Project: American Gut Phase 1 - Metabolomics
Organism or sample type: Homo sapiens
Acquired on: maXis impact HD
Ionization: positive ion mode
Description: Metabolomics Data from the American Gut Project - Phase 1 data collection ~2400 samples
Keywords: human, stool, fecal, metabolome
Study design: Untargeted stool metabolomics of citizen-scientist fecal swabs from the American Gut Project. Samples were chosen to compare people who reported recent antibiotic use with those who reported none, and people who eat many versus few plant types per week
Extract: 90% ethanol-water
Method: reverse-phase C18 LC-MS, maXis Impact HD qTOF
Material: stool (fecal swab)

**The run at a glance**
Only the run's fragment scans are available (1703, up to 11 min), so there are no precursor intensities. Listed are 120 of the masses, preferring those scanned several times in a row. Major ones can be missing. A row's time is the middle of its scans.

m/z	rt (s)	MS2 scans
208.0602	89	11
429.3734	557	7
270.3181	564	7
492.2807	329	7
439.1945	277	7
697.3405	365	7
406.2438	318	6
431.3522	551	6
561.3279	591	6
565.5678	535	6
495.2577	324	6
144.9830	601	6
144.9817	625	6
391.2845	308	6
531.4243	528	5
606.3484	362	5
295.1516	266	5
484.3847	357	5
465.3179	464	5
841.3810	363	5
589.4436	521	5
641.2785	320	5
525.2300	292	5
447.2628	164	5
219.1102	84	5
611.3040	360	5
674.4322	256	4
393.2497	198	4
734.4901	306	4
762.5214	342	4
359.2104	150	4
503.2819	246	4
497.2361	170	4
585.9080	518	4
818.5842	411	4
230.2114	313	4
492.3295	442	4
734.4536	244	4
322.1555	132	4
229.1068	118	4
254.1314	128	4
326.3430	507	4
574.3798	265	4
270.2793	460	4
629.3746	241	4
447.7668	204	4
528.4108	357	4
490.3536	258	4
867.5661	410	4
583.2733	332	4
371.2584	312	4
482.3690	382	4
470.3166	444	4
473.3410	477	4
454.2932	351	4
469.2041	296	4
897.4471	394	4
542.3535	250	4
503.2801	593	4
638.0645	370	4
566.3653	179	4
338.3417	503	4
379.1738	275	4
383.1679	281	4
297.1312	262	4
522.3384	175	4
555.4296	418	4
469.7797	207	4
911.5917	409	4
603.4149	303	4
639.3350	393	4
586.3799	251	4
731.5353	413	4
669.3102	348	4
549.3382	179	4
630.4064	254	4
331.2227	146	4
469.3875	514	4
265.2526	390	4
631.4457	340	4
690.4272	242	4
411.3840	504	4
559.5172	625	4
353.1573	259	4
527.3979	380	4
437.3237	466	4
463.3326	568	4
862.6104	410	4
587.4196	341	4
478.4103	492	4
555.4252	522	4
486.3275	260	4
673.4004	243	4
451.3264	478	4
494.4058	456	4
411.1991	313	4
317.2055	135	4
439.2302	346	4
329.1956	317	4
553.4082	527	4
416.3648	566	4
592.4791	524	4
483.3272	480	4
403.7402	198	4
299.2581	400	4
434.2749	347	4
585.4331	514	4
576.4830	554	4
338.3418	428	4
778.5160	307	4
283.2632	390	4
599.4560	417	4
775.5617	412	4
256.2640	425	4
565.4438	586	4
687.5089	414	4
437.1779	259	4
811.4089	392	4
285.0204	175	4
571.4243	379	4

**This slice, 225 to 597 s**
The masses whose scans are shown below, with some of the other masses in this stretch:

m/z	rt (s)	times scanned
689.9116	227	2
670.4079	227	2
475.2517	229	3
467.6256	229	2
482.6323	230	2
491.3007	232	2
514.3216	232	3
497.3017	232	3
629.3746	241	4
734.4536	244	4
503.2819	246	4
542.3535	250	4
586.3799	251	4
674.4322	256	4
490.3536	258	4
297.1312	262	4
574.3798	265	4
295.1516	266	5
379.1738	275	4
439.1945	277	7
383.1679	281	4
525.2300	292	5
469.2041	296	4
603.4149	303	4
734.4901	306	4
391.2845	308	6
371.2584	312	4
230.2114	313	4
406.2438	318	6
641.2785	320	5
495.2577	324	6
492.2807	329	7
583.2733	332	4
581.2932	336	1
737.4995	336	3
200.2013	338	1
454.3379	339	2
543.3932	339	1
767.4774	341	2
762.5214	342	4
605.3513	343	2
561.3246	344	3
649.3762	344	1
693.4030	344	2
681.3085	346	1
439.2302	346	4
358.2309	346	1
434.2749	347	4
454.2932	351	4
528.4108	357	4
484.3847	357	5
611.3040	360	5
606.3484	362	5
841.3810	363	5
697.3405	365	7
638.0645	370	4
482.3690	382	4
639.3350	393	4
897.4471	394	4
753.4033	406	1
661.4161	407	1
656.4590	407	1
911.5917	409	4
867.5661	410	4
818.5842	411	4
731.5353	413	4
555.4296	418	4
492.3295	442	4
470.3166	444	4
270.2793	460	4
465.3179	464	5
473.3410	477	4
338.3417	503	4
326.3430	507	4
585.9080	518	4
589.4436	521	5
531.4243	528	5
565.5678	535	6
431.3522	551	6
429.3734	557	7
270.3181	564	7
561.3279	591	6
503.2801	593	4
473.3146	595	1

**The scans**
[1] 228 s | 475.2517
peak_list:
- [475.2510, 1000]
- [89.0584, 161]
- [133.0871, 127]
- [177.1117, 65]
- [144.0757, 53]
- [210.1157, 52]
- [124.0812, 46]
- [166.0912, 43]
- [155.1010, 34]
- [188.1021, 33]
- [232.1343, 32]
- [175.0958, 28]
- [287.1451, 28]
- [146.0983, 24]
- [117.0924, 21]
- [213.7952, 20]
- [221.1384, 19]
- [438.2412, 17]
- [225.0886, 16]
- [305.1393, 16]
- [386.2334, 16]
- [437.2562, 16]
Tentative composition C21H40NaO10+. Another ion of the same compound would help confirm this.

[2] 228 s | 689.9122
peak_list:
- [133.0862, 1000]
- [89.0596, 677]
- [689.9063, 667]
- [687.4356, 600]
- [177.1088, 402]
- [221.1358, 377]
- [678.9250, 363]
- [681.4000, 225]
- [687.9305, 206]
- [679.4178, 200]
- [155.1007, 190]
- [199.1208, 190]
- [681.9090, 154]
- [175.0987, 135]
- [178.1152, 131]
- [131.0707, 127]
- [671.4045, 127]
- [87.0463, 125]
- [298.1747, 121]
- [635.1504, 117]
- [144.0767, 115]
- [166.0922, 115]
Low-mass fragments fit 131.0707 C6H11O3+, 89.0596 C4H9O2+. Commonly read as 89.0596 (polyethylene glycol unit), though other structures fit. Formula: undetermined. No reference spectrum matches.

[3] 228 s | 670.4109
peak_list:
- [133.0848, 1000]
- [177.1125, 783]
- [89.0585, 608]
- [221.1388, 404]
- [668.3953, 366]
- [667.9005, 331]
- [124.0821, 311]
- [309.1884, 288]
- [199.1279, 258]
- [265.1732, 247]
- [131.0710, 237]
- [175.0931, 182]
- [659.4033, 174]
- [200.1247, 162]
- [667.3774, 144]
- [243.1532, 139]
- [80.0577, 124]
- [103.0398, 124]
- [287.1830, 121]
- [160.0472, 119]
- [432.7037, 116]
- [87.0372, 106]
Low-mass fragments fit 131.0710 C6H11O3+, 103.0398 C4H7O3+. Formula: undetermined. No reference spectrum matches.

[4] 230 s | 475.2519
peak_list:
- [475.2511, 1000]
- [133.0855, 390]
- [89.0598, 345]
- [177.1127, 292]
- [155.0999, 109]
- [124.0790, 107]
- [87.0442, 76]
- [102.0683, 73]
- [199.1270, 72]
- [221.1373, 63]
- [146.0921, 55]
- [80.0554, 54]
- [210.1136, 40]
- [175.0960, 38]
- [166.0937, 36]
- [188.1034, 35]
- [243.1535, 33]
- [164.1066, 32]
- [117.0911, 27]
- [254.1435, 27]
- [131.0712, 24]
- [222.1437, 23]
Tentative composition C21H40NaO10+. Another ion of the same compound would help confirm this. (p = 0.58).
Assigned peaks:
m/z 475.2511 C21H40NaO10+ (precursor)
m/z 221.1373 C10H21O5+
m/z 177.1127 C8H17O4+
m/z 175.0960 C8H15O4+
m/z 117.0911 C6H13O2+
m/z 89.0598 C4H9O2+
m/z 87.0442 C4H7O2+

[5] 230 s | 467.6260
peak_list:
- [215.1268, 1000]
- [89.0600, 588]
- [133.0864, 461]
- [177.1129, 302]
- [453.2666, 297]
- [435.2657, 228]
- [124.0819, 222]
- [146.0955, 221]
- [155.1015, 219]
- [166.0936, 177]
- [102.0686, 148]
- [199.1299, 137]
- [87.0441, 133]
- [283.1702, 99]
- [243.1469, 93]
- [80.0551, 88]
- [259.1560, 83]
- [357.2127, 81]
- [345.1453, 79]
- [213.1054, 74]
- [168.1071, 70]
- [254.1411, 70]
Low-mass fragments fit 146.0955 C10H12N+, 89.0600 C4H9O2+, 87.0441 C4H7O2+. Commonly read as 89.0600 (polyethylene glycol unit), though other structures fit. Formula: undetermined. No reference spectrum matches.

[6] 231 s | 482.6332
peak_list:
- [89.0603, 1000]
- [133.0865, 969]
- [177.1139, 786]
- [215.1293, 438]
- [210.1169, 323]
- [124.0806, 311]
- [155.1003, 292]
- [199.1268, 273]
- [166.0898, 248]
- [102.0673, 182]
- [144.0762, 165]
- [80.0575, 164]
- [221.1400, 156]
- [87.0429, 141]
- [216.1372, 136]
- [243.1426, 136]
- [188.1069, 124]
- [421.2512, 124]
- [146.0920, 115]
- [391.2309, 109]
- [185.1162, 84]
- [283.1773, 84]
Low-mass fragments fit 144.0762 C5H10N3O2+, 89.0603 C4H9O2+, 87.0429 C4H7O2+. Commonly read as 89.0603 (polyethylene glycol unit), though other structures fit. Formula: undetermined. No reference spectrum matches.

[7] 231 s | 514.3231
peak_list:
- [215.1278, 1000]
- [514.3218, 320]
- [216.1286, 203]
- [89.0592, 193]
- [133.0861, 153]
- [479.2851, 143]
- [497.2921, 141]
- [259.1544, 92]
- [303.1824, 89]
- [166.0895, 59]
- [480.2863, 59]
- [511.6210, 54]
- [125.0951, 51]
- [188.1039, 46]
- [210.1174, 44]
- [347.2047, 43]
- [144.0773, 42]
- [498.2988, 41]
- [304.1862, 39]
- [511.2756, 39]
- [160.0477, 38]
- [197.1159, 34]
Likely formula C23H44O11 ([M+NH4]+, ion C23H48NO11+). (p = 0.76).
Assigned peaks:
m/z 514.3218 C23H48NO11+ (precursor)
m/z 497.2921 C23H45O11+ (NH3 lost)
m/z 479.2851 C23H43O10+ (H2O + NH3 lost)
m/z 259.1544 C13H23O5+
m/z 215.1278 C11H19O4+
m/z 125.0951 C8H13O+
m/z 89.0592 C4H9O2+

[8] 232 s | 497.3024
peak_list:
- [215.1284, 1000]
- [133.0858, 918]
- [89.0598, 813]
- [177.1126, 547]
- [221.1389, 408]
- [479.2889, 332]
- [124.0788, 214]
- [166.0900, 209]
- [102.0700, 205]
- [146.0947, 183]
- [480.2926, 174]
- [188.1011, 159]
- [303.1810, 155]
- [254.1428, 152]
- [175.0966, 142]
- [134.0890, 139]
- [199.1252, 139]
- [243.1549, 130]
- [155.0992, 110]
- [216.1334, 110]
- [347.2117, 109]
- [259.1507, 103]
Precursor loses H2O to 479.2889. Low-mass fragments fit 89.0598 C4H9O2+. Commonly read as 89.0598 (polyethylene glycol unit), though other structures fit. Formula: undetermined. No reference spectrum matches.

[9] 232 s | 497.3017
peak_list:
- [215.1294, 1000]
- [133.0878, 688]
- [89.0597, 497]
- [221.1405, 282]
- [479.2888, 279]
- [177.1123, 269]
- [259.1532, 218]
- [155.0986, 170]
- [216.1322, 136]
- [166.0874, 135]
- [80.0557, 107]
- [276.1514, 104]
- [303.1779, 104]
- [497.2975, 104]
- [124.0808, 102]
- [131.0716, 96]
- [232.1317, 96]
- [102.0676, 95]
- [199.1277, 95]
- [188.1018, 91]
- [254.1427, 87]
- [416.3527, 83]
Precursor loses H2O to 479.2888. Low-mass fragments fit 89.0597 C4H9O2+. Commonly read as 89.0597 (polyethylene glycol unit), though other structures fit. Formula: undetermined. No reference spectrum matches.

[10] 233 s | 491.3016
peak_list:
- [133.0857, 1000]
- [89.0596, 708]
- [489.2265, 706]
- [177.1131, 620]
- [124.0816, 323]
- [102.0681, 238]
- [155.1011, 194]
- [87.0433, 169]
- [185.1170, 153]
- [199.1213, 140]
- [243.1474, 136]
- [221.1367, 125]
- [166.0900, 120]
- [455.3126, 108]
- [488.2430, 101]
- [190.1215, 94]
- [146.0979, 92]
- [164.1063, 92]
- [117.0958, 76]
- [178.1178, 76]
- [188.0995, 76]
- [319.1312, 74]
Low-mass fragments fit 89.0596 C4H9O2+, 87.0433 C4H7O2+. Commonly read as 89.0596 (polyethylene glycol unit), though other structures fit. Formula: undetermined. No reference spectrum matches.

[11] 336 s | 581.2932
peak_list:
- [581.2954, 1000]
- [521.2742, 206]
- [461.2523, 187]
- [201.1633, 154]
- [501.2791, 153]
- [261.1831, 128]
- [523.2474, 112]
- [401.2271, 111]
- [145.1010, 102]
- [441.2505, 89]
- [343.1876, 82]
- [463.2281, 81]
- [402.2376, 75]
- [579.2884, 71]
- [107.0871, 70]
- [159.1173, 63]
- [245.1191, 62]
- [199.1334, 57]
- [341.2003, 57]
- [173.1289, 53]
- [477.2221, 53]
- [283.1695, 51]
Tentative composition C28H46NaO11+. (p = 0.60).
Assigned peaks:
m/z 523.2474 C25H40NaO10+ (C3H6O lost)
m/z 501.2791 C27H42NaO7+ (CH4O4 lost)
m/z 463.2281 C23H36NaO8+
m/z 402.2376 C22H35NaO5+•
m/z 401.2271 C22H34NaO5+
m/z 343.1876 C19H28NaO4+
m/z 283.1695 C19H23O2+
m/z 201.1633 C15H21+
m/z 199.1334 C11H19O3+
m/z 159.1173 C12H15+
m/z 145.1010 C11H13+

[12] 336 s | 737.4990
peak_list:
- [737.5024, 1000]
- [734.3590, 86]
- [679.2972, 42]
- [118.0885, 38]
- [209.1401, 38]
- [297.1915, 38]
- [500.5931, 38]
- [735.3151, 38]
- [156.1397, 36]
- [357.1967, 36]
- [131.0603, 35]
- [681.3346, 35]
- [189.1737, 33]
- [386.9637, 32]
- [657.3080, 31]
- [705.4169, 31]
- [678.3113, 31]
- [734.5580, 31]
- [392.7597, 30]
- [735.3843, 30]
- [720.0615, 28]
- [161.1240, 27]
Tentative composition C36H74NaO13+. Another ion of the same compound would help confirm this.

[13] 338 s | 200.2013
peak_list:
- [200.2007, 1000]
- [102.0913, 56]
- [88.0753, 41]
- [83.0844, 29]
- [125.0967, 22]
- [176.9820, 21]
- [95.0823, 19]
Tentatively Dodecanamide, CCCCCCCCCCCC(N)=O or a related isomer (C12H25NO, [M+H]+). (p = 0.53).
Assigned peaks:
m/z 200.2007 C12H26NO+ (precursor)
m/z 102.0913 C5H12NO+ (C7H14 lost)
m/z 88.0753 C4H10NO+
m/z 83.0844 C6H11+

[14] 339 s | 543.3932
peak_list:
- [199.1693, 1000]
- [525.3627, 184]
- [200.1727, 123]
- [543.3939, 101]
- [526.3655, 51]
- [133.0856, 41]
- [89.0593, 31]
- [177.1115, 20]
Tentatively 2-Nonylquinolin-4(1h)-One, CCCCCCCCCc1cc(=O)c2ccccc2[nH]1 or a related isomer (C18H25NO, [2M+H]+). Another ion of the same compound would help confirm this. (p = 0.55).
Assigned peaks:
m/z 543.3939 C36H51N2O2+ (precursor)
m/z 199.1693 C12H23O2+

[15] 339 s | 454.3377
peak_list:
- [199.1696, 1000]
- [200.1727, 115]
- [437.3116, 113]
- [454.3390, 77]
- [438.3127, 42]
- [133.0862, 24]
[M+NH4]+ of C22H44O8, probably CCCCCCCCCC(=O)OCCOCCOCCOCCOCCOCCO. (p = 0.77). Likely class: Fatty Acyls.
Assigned peaks:
m/z 454.3390 C22H48NO8+ (precursor)
m/z 437.3116 C22H45O8+ (NH3 lost)
m/z 199.1696 C12H23O2+ from *CCOC(=O)CCCCCCCCC
Chance of each structure for C22H44O8 [M+NH4]+:
CCCCCCCCCC(=O)OCCOCCOCCOCCOCCOCCO: 0.77
something else: 0.23

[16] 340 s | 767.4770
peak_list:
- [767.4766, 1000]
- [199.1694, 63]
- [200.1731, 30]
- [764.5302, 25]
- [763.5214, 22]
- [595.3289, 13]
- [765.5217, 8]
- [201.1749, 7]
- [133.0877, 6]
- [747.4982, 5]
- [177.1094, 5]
[M+Na]+ of C36H72O15; best candidate, uncertain: CCCCCCCCCC(=O)OCCOCCOCCOCCOCCOCCOCCOCCOCCOCCOCCOCCOCCO.

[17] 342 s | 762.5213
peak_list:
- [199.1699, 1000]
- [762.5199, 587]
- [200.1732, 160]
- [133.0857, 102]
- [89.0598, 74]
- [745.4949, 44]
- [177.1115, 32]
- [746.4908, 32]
Elutes with scan 16, and the two masses fit one molecule, C36H72O15, as [M+Na]+ there and [M+NH4]+ here. [M+NH4]+ of C36H72O15, probably CCCCCCCCCC(=O)OCCOCCOCCOCCOCCOCCOCCOCCOCCOCCOCCOCCOCCO. (p = 0.73). Likely class: Fatty Acyls.
Assigned peaks:
m/z 762.5199 C36H76NO15+ (precursor)
m/z 745.4949 C36H73O15+ (NH3 lost)
m/z 199.1699 C12H23O2+ from *CCOC(=O)CCCCCCCCC
m/z 89.0598 C4H9O2+ from *CCOCCO
Chance of each structure for C36H72O15 [M+NH4]+:
CCCCCCCCCC(=O)OCCOCCOCCOCCOCCOCCOCCOCCOCCOCCOCCOCCOCCO: 0.73
something else: 0.27

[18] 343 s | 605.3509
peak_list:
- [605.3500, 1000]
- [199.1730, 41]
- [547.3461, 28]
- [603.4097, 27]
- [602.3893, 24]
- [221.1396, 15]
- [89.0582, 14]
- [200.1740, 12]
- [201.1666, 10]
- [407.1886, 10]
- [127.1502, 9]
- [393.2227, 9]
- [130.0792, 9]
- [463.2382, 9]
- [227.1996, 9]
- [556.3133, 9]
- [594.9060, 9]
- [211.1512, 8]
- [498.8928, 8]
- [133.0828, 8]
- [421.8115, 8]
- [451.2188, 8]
Tentative composition C28H54NaO12+. A better scan would help confirm this.

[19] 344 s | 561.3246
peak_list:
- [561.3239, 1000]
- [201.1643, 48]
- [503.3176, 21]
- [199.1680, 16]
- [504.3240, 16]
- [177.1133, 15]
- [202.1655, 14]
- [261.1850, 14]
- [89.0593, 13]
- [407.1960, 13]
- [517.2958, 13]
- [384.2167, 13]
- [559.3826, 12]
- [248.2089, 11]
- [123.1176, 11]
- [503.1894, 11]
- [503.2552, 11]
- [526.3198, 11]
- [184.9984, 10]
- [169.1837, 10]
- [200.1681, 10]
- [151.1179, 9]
The ion is C26H50NaO11+. A better scan would help confirm this.

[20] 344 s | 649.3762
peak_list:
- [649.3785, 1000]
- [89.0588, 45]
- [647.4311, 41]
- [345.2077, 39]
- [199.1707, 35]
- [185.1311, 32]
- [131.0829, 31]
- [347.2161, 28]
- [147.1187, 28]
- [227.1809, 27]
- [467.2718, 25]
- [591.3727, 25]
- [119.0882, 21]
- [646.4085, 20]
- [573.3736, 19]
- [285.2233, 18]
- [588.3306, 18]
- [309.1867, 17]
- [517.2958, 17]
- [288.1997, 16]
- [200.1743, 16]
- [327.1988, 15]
Tentative composition C30H58NaO13+. A better scan would help confirm this.

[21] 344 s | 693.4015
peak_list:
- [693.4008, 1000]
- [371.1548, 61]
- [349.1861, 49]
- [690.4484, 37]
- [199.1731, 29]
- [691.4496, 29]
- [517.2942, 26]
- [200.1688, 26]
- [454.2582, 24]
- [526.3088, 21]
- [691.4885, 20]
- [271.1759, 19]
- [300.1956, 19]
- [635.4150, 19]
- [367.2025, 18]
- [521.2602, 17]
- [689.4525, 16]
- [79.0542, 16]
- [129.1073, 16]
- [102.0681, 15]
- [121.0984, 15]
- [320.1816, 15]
Tentative composition C42H53N4O5+. (p = 0.58).
Assigned peaks:
m/z 693.4008 C42H53N4O5+ (precursor)
m/z 526.3088 C38H40NO+
m/z 454.2582 C27H36NO5+
m/z 371.1548 C27H19N2+
m/z 367.2025 C22H27N2O3+
m/z 349.1861 C17H25N4O4+
m/z 300.1956 C19H26NO2+
m/z 271.1759 C12H23N4O3+
m/z 79.0542 C6H7+

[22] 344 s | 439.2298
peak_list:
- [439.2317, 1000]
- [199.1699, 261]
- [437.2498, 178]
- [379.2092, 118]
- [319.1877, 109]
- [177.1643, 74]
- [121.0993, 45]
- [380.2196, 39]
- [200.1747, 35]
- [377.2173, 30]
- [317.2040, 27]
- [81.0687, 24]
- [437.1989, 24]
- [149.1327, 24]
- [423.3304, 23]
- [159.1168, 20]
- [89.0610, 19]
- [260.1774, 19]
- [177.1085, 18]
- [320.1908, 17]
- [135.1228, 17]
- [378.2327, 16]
Likely formula C21H36O8 ([M+Na]+, ion C21H36NaO8+). (p = 0.88). Likely class: Carboxylic acids and derivatives.
Assigned peaks:
m/z 439.2317 C21H36NaO8+ (precursor)
m/z 380.2196 C21H32O6+•
m/z 379.2092 C19H32NaO6+ (C2H4O2 lost)
m/z 377.2173 C18H33O8+ (C3H3Na lost)
m/z 199.1699 C12H23O2+
m/z 177.1643 C13H21+
m/z 159.1168 C12H15+
m/z 149.1327 C11H17+
Chance of each structure for C21H36O8 [M+Na]+:
[(2S,3S,4R)-2,3,4-triacetyloxytridecyl] acetate, CCCCCCCCCC(OC(C)=O)C(OC(C)=O)C(COC(C)=O)OC(C)=O: 0.16
[7-acetyloxy-4,4-bis(3-acetyloxypropyl)heptyl] acetate, CC(=O)OCCCC(CCCOC(C)=O)(CCCOC(C)=O)CCCOC(C)=O: 0.09
something else: 0.75

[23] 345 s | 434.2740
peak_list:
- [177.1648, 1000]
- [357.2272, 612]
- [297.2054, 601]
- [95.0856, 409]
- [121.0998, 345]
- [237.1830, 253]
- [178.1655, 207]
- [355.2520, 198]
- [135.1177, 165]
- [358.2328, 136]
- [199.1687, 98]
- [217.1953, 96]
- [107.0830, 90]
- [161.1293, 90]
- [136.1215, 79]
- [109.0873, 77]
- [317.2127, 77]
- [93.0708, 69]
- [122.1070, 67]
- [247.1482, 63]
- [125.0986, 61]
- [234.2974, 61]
Elutes with scan 22, and the two masses fit one molecule, C21H36O8, as [M+Na]+ there and [M+NH4]+ here. So this ion is probably C21H40NO8+.

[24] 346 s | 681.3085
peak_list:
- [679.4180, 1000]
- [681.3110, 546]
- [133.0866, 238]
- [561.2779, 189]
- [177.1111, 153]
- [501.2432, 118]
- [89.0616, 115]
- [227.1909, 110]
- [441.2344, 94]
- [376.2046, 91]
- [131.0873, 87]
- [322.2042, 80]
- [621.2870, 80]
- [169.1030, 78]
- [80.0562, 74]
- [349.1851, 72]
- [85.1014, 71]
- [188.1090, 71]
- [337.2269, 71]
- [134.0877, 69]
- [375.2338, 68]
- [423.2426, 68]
Tentative composition C32H50NaO14+. A better scan would help confirm this.

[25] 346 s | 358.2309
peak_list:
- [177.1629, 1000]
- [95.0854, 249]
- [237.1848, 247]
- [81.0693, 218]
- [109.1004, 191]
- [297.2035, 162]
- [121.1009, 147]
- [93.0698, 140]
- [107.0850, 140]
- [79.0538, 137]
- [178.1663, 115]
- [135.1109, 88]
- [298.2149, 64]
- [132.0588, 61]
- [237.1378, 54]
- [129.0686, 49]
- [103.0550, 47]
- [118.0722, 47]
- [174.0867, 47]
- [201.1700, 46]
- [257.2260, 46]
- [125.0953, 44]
Low-mass fragments fit 121.1009 C9H13+, 109.1004 C8H13+, 107.0850 C8H11+, 95.0854 C7H11+, 93.0698 C7H9+, 81.0693 C6H9+, 79.0538 C6H7+. Formula: undetermined. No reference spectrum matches.

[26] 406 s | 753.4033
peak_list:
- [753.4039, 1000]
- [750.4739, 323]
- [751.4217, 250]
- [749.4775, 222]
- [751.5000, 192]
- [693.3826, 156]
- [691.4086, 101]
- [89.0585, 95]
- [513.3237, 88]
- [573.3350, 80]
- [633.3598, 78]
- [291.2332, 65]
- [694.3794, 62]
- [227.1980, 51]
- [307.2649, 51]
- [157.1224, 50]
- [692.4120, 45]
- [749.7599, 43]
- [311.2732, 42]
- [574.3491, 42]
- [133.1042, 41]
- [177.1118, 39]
Precursor loses C2H4O2 to 693.3826. Low-mass fragments fit 157.1224 C9H17O2+. Formula: undetermined. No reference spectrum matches.

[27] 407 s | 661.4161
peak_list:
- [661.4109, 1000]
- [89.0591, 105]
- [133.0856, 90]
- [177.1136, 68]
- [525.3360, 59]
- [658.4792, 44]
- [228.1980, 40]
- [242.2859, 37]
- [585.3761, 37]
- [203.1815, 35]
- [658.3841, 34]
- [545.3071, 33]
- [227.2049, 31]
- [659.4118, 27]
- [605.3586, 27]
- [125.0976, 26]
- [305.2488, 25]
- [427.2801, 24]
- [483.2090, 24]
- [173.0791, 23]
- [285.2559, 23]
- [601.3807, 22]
Tentative composition C34H61O12+. A better scan would help confirm this.

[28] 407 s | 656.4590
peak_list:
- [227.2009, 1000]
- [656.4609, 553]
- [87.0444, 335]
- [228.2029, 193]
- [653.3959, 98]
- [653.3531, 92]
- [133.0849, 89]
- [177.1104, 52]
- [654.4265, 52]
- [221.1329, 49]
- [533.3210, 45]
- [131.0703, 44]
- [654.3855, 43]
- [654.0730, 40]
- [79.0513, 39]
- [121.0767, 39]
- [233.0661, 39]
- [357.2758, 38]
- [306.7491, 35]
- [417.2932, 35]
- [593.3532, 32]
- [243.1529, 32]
Tentatively CCCCCCCCCCCC(=O)OCCOCCOCCOCCOCCOCCOCCOCCOCCOC(C)=O or a related isomer (C32H62O12, [M+NH4]+). (p = 0.66). Likely class: Fatty Acyls. A better scan would help confirm this.
Assigned peaks:
m/z 656.4609 C32H66NO12+ (precursor)
m/z 227.2009 C14H27O2+
m/z 221.1329 C17H17+
m/z 131.0703 C6H11O3+
m/z 87.0444 C4H7O2+

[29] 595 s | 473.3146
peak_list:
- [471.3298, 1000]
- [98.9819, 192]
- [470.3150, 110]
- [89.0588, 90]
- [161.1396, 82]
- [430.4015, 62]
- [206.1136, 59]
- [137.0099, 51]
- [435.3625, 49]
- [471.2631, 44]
Low-mass fragments fit 161.1396 C6H17N4O+, 89.0588 C4H9O2+. Formula: undetermined. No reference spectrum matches.

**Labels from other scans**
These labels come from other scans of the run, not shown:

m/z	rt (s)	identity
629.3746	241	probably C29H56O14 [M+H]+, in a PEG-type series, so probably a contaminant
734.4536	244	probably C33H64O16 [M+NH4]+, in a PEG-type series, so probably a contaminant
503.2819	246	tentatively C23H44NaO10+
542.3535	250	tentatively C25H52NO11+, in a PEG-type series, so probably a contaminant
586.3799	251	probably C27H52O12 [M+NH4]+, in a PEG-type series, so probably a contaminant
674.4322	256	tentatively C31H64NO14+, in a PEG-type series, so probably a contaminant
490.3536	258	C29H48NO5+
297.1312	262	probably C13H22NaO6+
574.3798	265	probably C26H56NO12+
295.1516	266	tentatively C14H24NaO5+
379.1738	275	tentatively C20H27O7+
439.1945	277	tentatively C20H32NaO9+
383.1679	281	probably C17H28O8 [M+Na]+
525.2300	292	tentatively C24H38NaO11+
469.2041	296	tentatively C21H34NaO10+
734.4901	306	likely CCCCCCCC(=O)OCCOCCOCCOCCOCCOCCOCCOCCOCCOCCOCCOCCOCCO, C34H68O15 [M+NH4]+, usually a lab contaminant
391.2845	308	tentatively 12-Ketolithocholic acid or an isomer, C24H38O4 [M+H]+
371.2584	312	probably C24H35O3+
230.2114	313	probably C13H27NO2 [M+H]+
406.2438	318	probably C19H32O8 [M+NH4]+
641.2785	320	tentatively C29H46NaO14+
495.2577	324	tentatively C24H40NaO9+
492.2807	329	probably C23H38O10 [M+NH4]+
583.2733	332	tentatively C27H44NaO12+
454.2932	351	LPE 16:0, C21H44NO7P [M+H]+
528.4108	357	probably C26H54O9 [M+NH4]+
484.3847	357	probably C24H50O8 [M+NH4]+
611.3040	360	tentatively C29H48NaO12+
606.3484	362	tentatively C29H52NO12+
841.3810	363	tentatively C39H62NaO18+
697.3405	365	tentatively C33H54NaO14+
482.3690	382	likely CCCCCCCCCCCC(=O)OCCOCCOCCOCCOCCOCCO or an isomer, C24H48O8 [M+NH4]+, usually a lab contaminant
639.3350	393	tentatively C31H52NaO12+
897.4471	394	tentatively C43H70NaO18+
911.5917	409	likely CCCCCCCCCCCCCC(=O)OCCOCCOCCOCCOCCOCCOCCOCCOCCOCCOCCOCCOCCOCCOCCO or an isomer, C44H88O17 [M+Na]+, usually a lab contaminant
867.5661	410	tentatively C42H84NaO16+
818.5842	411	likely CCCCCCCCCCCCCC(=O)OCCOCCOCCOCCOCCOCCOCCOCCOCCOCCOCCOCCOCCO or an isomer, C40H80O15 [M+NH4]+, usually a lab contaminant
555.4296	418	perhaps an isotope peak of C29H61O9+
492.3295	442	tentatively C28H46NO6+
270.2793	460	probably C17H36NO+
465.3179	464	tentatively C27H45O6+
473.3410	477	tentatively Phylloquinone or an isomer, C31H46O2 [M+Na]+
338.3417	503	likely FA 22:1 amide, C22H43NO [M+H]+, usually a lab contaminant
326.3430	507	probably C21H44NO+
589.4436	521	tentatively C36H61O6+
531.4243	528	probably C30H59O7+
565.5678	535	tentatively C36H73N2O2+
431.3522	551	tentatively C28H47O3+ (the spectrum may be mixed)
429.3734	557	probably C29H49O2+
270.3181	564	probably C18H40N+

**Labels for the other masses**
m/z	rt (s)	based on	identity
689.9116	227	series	likely an ethoxylated polymer, in a series 44.026 Da apart in neutral mass
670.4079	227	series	likely an ethoxylated polymer, in a series 44.026 Da apart in neutral mass
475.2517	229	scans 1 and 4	tentatively C21H40NaO10+
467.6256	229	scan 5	no label
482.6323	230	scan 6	no label
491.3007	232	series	likely an ethoxylated polymer, in a series 44.026 Da apart in neutral mass
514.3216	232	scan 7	probably C23H44O11 [M+NH4]+
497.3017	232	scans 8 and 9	no label
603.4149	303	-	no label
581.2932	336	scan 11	tentatively C28H46NaO11+
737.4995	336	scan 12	tentatively C36H74NaO13+
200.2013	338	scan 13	tentatively Dodecanamide or an isomer, C12H25NO [M+H]+, usually a lab contaminant
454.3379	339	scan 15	likely CCCCCCCCCC(=O)OCCOCCOCCOCCOCCOCCO, C22H44O8 [M+NH4]+, usually a lab contaminant
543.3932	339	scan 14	tentatively 2-Nonylquinolin-4(1h)-One or an isomer, C18H25NO [2M+H]+
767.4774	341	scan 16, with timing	probably [M+Na]+ of the molecule that gives 762.5214 (C36H72O15), usually a lab contaminant
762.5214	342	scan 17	likely CCCCCCCCCC(=O)OCCOCCOCCOCCOCCOCCOCCOCCOCCOCCOCCOCCOCCO, C36H72O15 [M+NH4]+, usually a lab contaminant
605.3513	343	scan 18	tentatively C28H54NaO12+
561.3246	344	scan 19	probably C26H50NaO11+
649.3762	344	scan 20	tentatively C30H58NaO13+
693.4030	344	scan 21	tentatively C42H53N4O5+
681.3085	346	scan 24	tentatively C32H50NaO14+
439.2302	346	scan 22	probably C21H36O8 [M+Na]+
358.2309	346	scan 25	no label
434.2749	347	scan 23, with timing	probably [M+NH4]+ of the molecule that gives 439.2302 (C21H36O8)
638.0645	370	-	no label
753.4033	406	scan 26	no label
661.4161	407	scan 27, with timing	tentatively C34H61O12+, though it may just be [M+Na]+ of the molecule that gives 656.4590 (C32H62O12), usually a lab contaminant
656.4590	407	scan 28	tentatively CCCCCCCCCCCC(=O)OCCOCCOCCOCCOCCOCCOCCOCCOCCOC(C)=O or an isomer, C32H62O12 [M+NH4]+, usually a lab contaminant
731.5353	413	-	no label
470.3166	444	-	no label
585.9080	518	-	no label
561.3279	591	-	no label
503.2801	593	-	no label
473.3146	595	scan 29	no label

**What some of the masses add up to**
- At 342 s, 2 masses probably come from one molecule, likely CCCCCCCCCC(=O)OCCOCCOCCOCCOCCOCCOCCOCCOCCOCCOCCOCCOCCO (C36H72O15), usually a lab contaminant: 762.5214 [M+NH4]+ and 767.4774 [M+Na]+.
- At 346 s, 2 masses probably come from one molecule, C21H36O8: 439.2302 [M+Na]+ and 434.2749 [M+NH4]+.